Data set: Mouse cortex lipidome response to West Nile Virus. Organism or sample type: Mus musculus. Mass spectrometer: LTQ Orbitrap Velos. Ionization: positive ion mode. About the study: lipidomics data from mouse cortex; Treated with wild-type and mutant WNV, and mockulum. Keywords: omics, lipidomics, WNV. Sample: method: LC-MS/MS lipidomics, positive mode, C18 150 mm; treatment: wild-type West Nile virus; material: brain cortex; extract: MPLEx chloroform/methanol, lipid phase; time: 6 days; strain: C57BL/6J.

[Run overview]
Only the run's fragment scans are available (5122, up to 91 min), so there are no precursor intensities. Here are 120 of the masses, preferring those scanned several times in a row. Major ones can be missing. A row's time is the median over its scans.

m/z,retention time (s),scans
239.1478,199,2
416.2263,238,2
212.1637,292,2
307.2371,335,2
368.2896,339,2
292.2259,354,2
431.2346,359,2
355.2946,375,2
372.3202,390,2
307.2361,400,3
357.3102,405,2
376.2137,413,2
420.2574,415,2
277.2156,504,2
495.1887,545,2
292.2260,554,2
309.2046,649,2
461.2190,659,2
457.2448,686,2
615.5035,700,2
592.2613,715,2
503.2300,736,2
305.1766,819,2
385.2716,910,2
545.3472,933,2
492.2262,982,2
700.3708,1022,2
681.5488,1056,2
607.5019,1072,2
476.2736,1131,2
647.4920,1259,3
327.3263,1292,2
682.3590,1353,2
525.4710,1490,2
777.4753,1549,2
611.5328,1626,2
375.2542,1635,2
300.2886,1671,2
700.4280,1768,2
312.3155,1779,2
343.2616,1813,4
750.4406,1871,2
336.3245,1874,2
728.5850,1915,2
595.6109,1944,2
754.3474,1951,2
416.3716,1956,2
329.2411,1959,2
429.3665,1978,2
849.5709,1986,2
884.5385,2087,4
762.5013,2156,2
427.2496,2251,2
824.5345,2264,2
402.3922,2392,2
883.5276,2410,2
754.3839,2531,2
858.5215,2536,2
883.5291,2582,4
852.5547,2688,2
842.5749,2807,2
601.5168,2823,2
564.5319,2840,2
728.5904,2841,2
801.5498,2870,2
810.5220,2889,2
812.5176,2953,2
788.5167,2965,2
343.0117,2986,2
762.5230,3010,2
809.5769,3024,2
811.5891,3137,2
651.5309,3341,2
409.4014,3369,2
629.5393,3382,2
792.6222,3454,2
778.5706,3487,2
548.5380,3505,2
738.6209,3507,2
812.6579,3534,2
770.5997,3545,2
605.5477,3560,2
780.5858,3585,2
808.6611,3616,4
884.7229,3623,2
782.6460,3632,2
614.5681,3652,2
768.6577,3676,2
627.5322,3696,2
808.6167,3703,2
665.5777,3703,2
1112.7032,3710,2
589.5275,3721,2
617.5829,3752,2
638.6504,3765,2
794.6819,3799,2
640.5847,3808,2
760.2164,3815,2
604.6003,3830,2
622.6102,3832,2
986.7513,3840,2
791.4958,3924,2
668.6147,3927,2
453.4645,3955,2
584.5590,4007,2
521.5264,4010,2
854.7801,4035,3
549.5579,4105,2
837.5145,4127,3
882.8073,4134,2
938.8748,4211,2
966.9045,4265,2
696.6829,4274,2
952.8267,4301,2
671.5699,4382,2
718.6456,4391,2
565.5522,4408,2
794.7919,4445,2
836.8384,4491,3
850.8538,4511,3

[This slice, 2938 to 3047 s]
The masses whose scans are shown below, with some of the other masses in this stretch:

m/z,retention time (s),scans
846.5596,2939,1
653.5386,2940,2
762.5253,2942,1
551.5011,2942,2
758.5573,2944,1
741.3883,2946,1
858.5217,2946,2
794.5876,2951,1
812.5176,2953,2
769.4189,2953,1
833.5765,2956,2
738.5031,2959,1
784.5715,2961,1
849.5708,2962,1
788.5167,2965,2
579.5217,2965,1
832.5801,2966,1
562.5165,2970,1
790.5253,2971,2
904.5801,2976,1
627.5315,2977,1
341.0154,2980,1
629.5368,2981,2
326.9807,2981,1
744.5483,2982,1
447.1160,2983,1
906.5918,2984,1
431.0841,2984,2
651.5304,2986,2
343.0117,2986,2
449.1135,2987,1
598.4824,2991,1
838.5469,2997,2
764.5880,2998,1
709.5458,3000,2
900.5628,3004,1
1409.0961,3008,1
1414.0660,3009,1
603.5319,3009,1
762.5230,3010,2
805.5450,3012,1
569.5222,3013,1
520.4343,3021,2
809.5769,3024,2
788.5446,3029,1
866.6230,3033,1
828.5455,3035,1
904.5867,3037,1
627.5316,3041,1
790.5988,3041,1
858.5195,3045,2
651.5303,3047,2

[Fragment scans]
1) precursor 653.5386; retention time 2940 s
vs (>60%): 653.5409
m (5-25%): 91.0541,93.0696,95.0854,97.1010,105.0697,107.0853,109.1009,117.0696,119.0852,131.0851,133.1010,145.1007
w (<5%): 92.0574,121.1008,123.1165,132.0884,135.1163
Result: Low-mass fragments fit 145.1007 C11H13+, 135.1163 C10H15+, 133.1010 C10H13+, 131.0851 C10H11+, 123.1165 C9H15+, 121.1008 C9H13+, 119.0852 C9H11+, 117.0696 C9H9+, 109.1009 C8H13+, 107.0853 C8H11+, 105.0697 C8H9+, 97.1010 C7H13+, 95.0854 C7H11+, 93.0696 C7H9+, 91.0541 C7H7+. No formula scored well. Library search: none.

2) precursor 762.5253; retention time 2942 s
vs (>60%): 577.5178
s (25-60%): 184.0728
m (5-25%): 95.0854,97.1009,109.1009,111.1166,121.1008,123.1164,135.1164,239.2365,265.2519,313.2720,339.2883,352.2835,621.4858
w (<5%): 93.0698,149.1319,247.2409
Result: Fragments are those of a phosphatidylserine. Mass fits PS 34:1, C40H76NO10P, as [M+H]+.
Peak assignments:
- m/z 93.0698 C7H9+
- m/z 95.0854 C7H11+
- m/z 97.1009 C7H13+
- m/z 109.1009 C8H13+
- m/z 111.1166 C8H15+
- m/z 121.1008 C9H13+
- m/z 123.1164 C9H15+
- m/z 135.1164 C10H15+
- m/z 149.1319 C11H17+
- m/z 239.2365 C16H31O+
- m/z 247.2409 C18H31+
- m/z 265.2519 C18H33O+
- m/z 313.2720 C19H37O3+
- m/z 339.2883 C21H39O3+
- m/z 352.2835 C21H38NO3+
- m/z 577.5178 C37H69O4+
- m/z 621.4858 C34H70O7P+

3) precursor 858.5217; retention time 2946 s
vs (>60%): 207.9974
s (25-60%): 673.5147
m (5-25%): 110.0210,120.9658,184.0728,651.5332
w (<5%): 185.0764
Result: Ion C46H78NNaO10P+, likely [M+Na]+ of C46H78NO10P; structure open. Confidence 0.98. Class: Glycerophospholipids.
Peak assignments:
- m/z 110.0210 C3H5NNaO2+
- m/z 207.9974 C3H8NNaO6P+

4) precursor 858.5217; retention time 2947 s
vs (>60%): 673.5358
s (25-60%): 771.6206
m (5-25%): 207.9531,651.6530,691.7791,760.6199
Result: Ion C46H78NNaO10P+, likely [M+Na]+ of C46H78NO10P; structure open. Confidence 0.91. Class: Glycerophospholipids. A better scan would help confirm this.

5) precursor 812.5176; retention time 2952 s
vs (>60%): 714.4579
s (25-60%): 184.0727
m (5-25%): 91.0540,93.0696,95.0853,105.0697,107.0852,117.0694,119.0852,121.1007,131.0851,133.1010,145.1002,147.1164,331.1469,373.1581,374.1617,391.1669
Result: Ion formula C47H75NO8P+; adduct and structure open. Confidence 1.00. Class: Glycerophospholipids.
Peak assignments:
- m/z 91.0540 C7H7+
- m/z 93.0696 C7H9+
- m/z 95.0853 C7H11+
- m/z 105.0697 C8H9+
- m/z 107.0852 C8H11+
- m/z 117.0694 C9H9+
- m/z 119.0852 C9H11+
- m/z 121.1007 C9H13+
- m/z 131.0851 C10H11+
- m/z 133.1010 C10H13+
- m/z 145.1002 C11H13+
- m/z 147.1164 C11H15+
- m/z 184.0727 C5H15NO4P+
- m/z 331.1469 C26H19+
- m/z 373.1581 C28H21O+
- m/z 374.1617 C21H27O4P+•
- m/z 714.4579 C42H67O7P+•

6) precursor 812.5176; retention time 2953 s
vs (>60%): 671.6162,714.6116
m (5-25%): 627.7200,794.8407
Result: Ion formula C47H75NO8P+; adduct and structure open. A better scan would help confirm this. Much of the strong signal is not assigned to this ion.

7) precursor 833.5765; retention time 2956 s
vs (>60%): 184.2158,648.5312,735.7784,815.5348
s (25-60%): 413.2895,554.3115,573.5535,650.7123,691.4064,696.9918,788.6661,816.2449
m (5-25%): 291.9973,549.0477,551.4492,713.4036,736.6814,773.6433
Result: Tentative composition C47H82N2O8P+. A better scan would help confirm this.

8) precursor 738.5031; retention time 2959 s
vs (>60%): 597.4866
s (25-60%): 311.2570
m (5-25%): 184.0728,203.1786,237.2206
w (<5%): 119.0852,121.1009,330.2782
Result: Ion formula C41H73NO8P+; adduct and structure open. Confidence 1.00. Class: Glycerophospholipids.
Peak assignments:
- m/z 119.0852 C9H11+
- m/z 121.1009 C9H13+
- m/z 184.0728 C5H15NO4P+
- m/z 203.1786 C15H23+
- m/z 237.2206 C16H29O+
- m/z 311.2570 C19H35O3+
- m/z 330.2782 C22H36NO+
- m/z 597.4866 C39H65O4+

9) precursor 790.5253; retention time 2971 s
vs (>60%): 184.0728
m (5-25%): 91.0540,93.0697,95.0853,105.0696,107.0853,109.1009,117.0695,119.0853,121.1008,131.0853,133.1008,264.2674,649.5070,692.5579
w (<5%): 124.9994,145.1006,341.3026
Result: Low-mass fragments fit 133.1008 C10H13+, 131.0853 C10H11+, 121.1008 C9H13+, 119.0853 C9H11+, 117.0695 C9H9+, 109.1009 C8H13+, 107.0853 C8H11+, 105.0696 C8H9+, 95.0853 C7H11+, 93.0697 C7H9+, 91.0540 C7H7+. No formula scored well. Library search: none.

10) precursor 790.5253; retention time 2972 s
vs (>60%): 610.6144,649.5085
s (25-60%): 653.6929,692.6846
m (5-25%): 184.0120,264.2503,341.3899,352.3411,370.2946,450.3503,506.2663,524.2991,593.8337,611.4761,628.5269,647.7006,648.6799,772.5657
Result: Tentative composition C45H75NO8P+. The selected precursor is its M+2 isotope peak.

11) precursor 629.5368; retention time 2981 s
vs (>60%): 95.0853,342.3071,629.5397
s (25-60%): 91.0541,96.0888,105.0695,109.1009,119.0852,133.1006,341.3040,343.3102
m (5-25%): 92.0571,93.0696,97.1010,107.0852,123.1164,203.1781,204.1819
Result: Low-mass fragments fit 133.1006 C10H13+, 123.1164 C9H15+, 119.0852 C9H11+, 109.1009 C8H13+, 107.0852 C8H11+, 105.0695 C8H9+, 97.1010 C7H13+, 95.0853 C7H11+, 93.0696 C7H9+, 91.0541 C7H7+. No formula scored well. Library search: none.

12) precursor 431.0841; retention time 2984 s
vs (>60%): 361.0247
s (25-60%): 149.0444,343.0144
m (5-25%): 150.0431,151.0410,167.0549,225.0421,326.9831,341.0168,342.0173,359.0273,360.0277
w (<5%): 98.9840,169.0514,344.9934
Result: Reads as metal adduct ion. Confidence 0.54.

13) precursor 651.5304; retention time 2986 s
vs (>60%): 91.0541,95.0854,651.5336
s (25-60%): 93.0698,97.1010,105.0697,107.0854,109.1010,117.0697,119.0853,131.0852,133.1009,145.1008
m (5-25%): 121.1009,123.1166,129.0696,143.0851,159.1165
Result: Ion C43H71O4+, likely [M+H-H2O]+ of C43H72O5; structure open. Confidence 0.95. Class: Glycerolipids.
Peak assignments:
- m/z 91.0541 C7H7+
- m/z 93.0698 C7H9+
- m/z 95.0854 C7H11+
- m/z 97.1010 C7H13+
- m/z 105.0697 C8H9+
- m/z 107.0854 C8H11+
- m/z 109.1010 C8H13+
- m/z 117.0697 C9H9+
- m/z 119.0853 C9H11+
- m/z 121.1009 C9H13+
- m/z 123.1166 C9H15+
- m/z 129.0696 C10H9+
- m/z 131.0852 C10H11+
- m/z 133.1009 C10H13+
- m/z 143.0851 C11H11+
- m/z 145.1008 C11H13+
- m/z 159.1165 C12H15+
- m/z 651.5336 C43H71O4+ precursor

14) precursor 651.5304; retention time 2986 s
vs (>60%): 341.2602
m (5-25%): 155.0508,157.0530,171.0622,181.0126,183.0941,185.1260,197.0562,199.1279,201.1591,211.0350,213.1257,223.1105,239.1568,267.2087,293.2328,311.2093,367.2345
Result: Ion formula C43H71O4+; adduct and structure open. A better scan would help confirm this. Much of the strong signal is not assigned to this ion.

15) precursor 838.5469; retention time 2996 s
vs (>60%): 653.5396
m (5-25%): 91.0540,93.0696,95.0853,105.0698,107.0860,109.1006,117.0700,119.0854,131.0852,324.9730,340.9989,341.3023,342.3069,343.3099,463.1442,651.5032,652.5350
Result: Ion formula C46H79NO10P+; adduct and structure open. Confidence 0.91. Class: Glycerophospholipids. The selected precursor is its M+2 isotope peak.

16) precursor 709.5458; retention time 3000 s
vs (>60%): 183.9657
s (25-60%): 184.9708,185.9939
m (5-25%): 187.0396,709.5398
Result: Tentative composition C37H78N2O8P+.

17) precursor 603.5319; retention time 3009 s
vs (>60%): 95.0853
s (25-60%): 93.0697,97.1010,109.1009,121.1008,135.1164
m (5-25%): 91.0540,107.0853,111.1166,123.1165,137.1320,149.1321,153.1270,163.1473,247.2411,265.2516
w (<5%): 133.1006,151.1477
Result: Ion C39H71O4+, likely [M+H-H2O]+ of C39H72O5; structure open. Confidence 0.95. Class: Glycerolipids.
Peak assignments:
- m/z 91.0540 C7H7+
- m/z 93.0697 C7H9+
- m/z 95.0853 C7H11+
- m/z 97.1010 C7H13+
- m/z 107.0853 C8H11+
- m/z 109.1009 C8H13+
- m/z 111.1166 C8H15+
- m/z 121.1008 C9H13+
- m/z 123.1165 C9H15+
- m/z 133.1006 C10H13+
- m/z 135.1164 C10H15+
- m/z 137.1320 C10H17+
- m/z 149.1321 C11H17+
- m/z 151.1477 C11H19+
- m/z 153.1270 C10H17O+
- m/z 163.1473 C12H19+
- m/z 247.2411 C18H31+
- m/z 265.2516 C18H33O+

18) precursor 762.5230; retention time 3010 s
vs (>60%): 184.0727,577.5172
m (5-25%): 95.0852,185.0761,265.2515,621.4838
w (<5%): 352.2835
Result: phosphatidylserine; PS 34:1; C40H76NO10P; [M+H]+.
Peak assignments:
- m/z 95.0852 C7H11+
- m/z 265.2515 C18H33O+
- m/z 352.2835 C21H38NO3+
- m/z 577.5172 C37H69O4+
- m/z 621.4838 C34H70O7P+

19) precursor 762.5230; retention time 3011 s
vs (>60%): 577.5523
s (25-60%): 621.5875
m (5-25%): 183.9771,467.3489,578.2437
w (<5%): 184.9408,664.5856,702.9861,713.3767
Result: Tentative composition C40H77NO10P+. Confidence 0.53.
Peak assignments:
- m/z 467.3489 C24H52O6P+
- m/z 577.5523 C38H73O3+

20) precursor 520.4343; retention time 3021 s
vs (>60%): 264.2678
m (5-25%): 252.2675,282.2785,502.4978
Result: Tentative composition C32H58NO4+. This spectrum alone may not be enough to confirm it. Confidence 0.57.
Peak assignments:
- m/z 252.2675 C17H34N+
- m/z 264.2678 C18H34N+
- m/z 282.2785 C18H36NO+

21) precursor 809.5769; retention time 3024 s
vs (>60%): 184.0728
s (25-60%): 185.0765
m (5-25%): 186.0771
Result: Tentatively the lipid PE 40:6 (C45H78NO8P, [M+NH4]+). A better scan would help confirm this. Confidence 0.69.
Peak assignments:
- m/z 184.0728 C5H15NO4P+

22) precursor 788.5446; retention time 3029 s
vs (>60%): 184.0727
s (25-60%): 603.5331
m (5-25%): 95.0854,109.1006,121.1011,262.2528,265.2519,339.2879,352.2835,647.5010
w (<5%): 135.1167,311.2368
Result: Ion C42H79NO10P+, likely [M+H]+ of C42H78NO10P; structure open. Confidence 0.96. Class: Glycerophospholipids.
Peak assignments:
- m/z 95.0854 C7H11+
- m/z 109.1006 C8H13+
- m/z 121.1011 C9H13+
- m/z 135.1167 C10H15+
- m/z 184.0727 C5H15NO4P+
- m/z 262.2528 C18H32N+
- m/z 265.2519 C18H33O+
- m/z 311.2368 C22H31O+
- m/z 339.2879 C21H39O3+
- m/z 352.2835 C21H38NO3+
- m/z 603.5331 C39H71O4+
- m/z 647.5010 C36H72O7P+

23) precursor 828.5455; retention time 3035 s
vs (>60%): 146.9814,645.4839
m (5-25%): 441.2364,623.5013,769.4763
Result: Ion C46H80NNaO8P+, likely [M+Na]+ of C46H80NO8P; structure open. Confidence 0.98. Class: Glycerophospholipids.
Peak assignments:
- m/z 146.9814 C2H5NaO4P+
- m/z 441.2364 C21H39NaO6P+
- m/z 769.4763 C43H71NaO8P+ (loss of C3H9N)

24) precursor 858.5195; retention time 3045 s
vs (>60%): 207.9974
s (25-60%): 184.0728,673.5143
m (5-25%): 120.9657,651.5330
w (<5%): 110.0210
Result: Ion C46H78NNaO10P+, likely [M+Na]+ of C46H78NO10P; structure open. Confidence 0.98. Class: Glycerophospholipids.
Peak assignments:
- m/z 110.0210 C3H5NNaO2+
- m/z 207.9974 C3H8NNaO6P+

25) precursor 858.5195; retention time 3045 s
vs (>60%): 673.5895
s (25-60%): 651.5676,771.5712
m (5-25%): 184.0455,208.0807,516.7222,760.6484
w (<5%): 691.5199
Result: Ion C46H78NNaO10P+, likely [M+Na]+ of C46H78NO10P; structure open. Confidence 0.91. Class: Glycerophospholipids. A better scan would help confirm this.
Peak assignments:
- m/z 184.0455 C4H10NO7+
- m/z 208.0807 C7H14NO6+
- m/z 673.5895 C45H78NaO2+

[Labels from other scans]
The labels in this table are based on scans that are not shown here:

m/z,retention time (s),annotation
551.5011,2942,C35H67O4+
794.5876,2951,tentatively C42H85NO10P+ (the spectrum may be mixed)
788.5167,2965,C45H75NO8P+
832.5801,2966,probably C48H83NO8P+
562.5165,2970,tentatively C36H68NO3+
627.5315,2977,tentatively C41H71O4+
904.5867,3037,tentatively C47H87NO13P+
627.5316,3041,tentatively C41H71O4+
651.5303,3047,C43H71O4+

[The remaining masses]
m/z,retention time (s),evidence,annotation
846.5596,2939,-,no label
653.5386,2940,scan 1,no label
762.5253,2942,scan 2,"PS 34:1, C40H76NO10P [M+H]+"
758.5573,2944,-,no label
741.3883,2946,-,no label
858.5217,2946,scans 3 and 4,probably C46H78NO10P [M+Na]+
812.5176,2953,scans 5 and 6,C47H75NO8P+
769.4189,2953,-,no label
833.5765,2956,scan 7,tentatively C47H82N2O8P+
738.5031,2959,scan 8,C41H73NO8P+
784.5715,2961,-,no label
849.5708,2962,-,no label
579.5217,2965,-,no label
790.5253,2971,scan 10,perhaps an isotope peak of C45H75NO8P+
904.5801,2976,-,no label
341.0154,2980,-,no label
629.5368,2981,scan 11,no label
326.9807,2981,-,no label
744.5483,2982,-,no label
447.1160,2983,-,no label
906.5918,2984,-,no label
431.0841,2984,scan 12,probably a metal adduct ion
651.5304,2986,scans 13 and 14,probably C43H72O5 [M+H-H2O]+
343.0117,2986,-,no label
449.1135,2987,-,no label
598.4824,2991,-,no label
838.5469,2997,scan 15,perhaps an isotope peak of C46H79NO10P+
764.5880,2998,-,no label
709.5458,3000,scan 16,tentatively C37H78N2O8P+
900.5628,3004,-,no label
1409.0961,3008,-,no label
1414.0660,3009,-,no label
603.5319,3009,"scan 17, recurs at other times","probably C39H72O5 [M+H-H2O]+ (perhaps background, or a peak's tail)"
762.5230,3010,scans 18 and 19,"PS 34:1, C40H76NO10P [M+H]+"
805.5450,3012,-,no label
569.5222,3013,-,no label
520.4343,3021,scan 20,tentatively C32H58NO4+
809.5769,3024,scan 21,"tentatively PE 40:6, C45H78NO8P [M+NH4]+"
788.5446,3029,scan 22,probably C42H78NO10P [M+H]+
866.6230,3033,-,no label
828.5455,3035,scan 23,probably C46H80NO8P [M+Na]+
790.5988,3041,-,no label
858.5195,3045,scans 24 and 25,probably C46H78NO10P [M+Na]+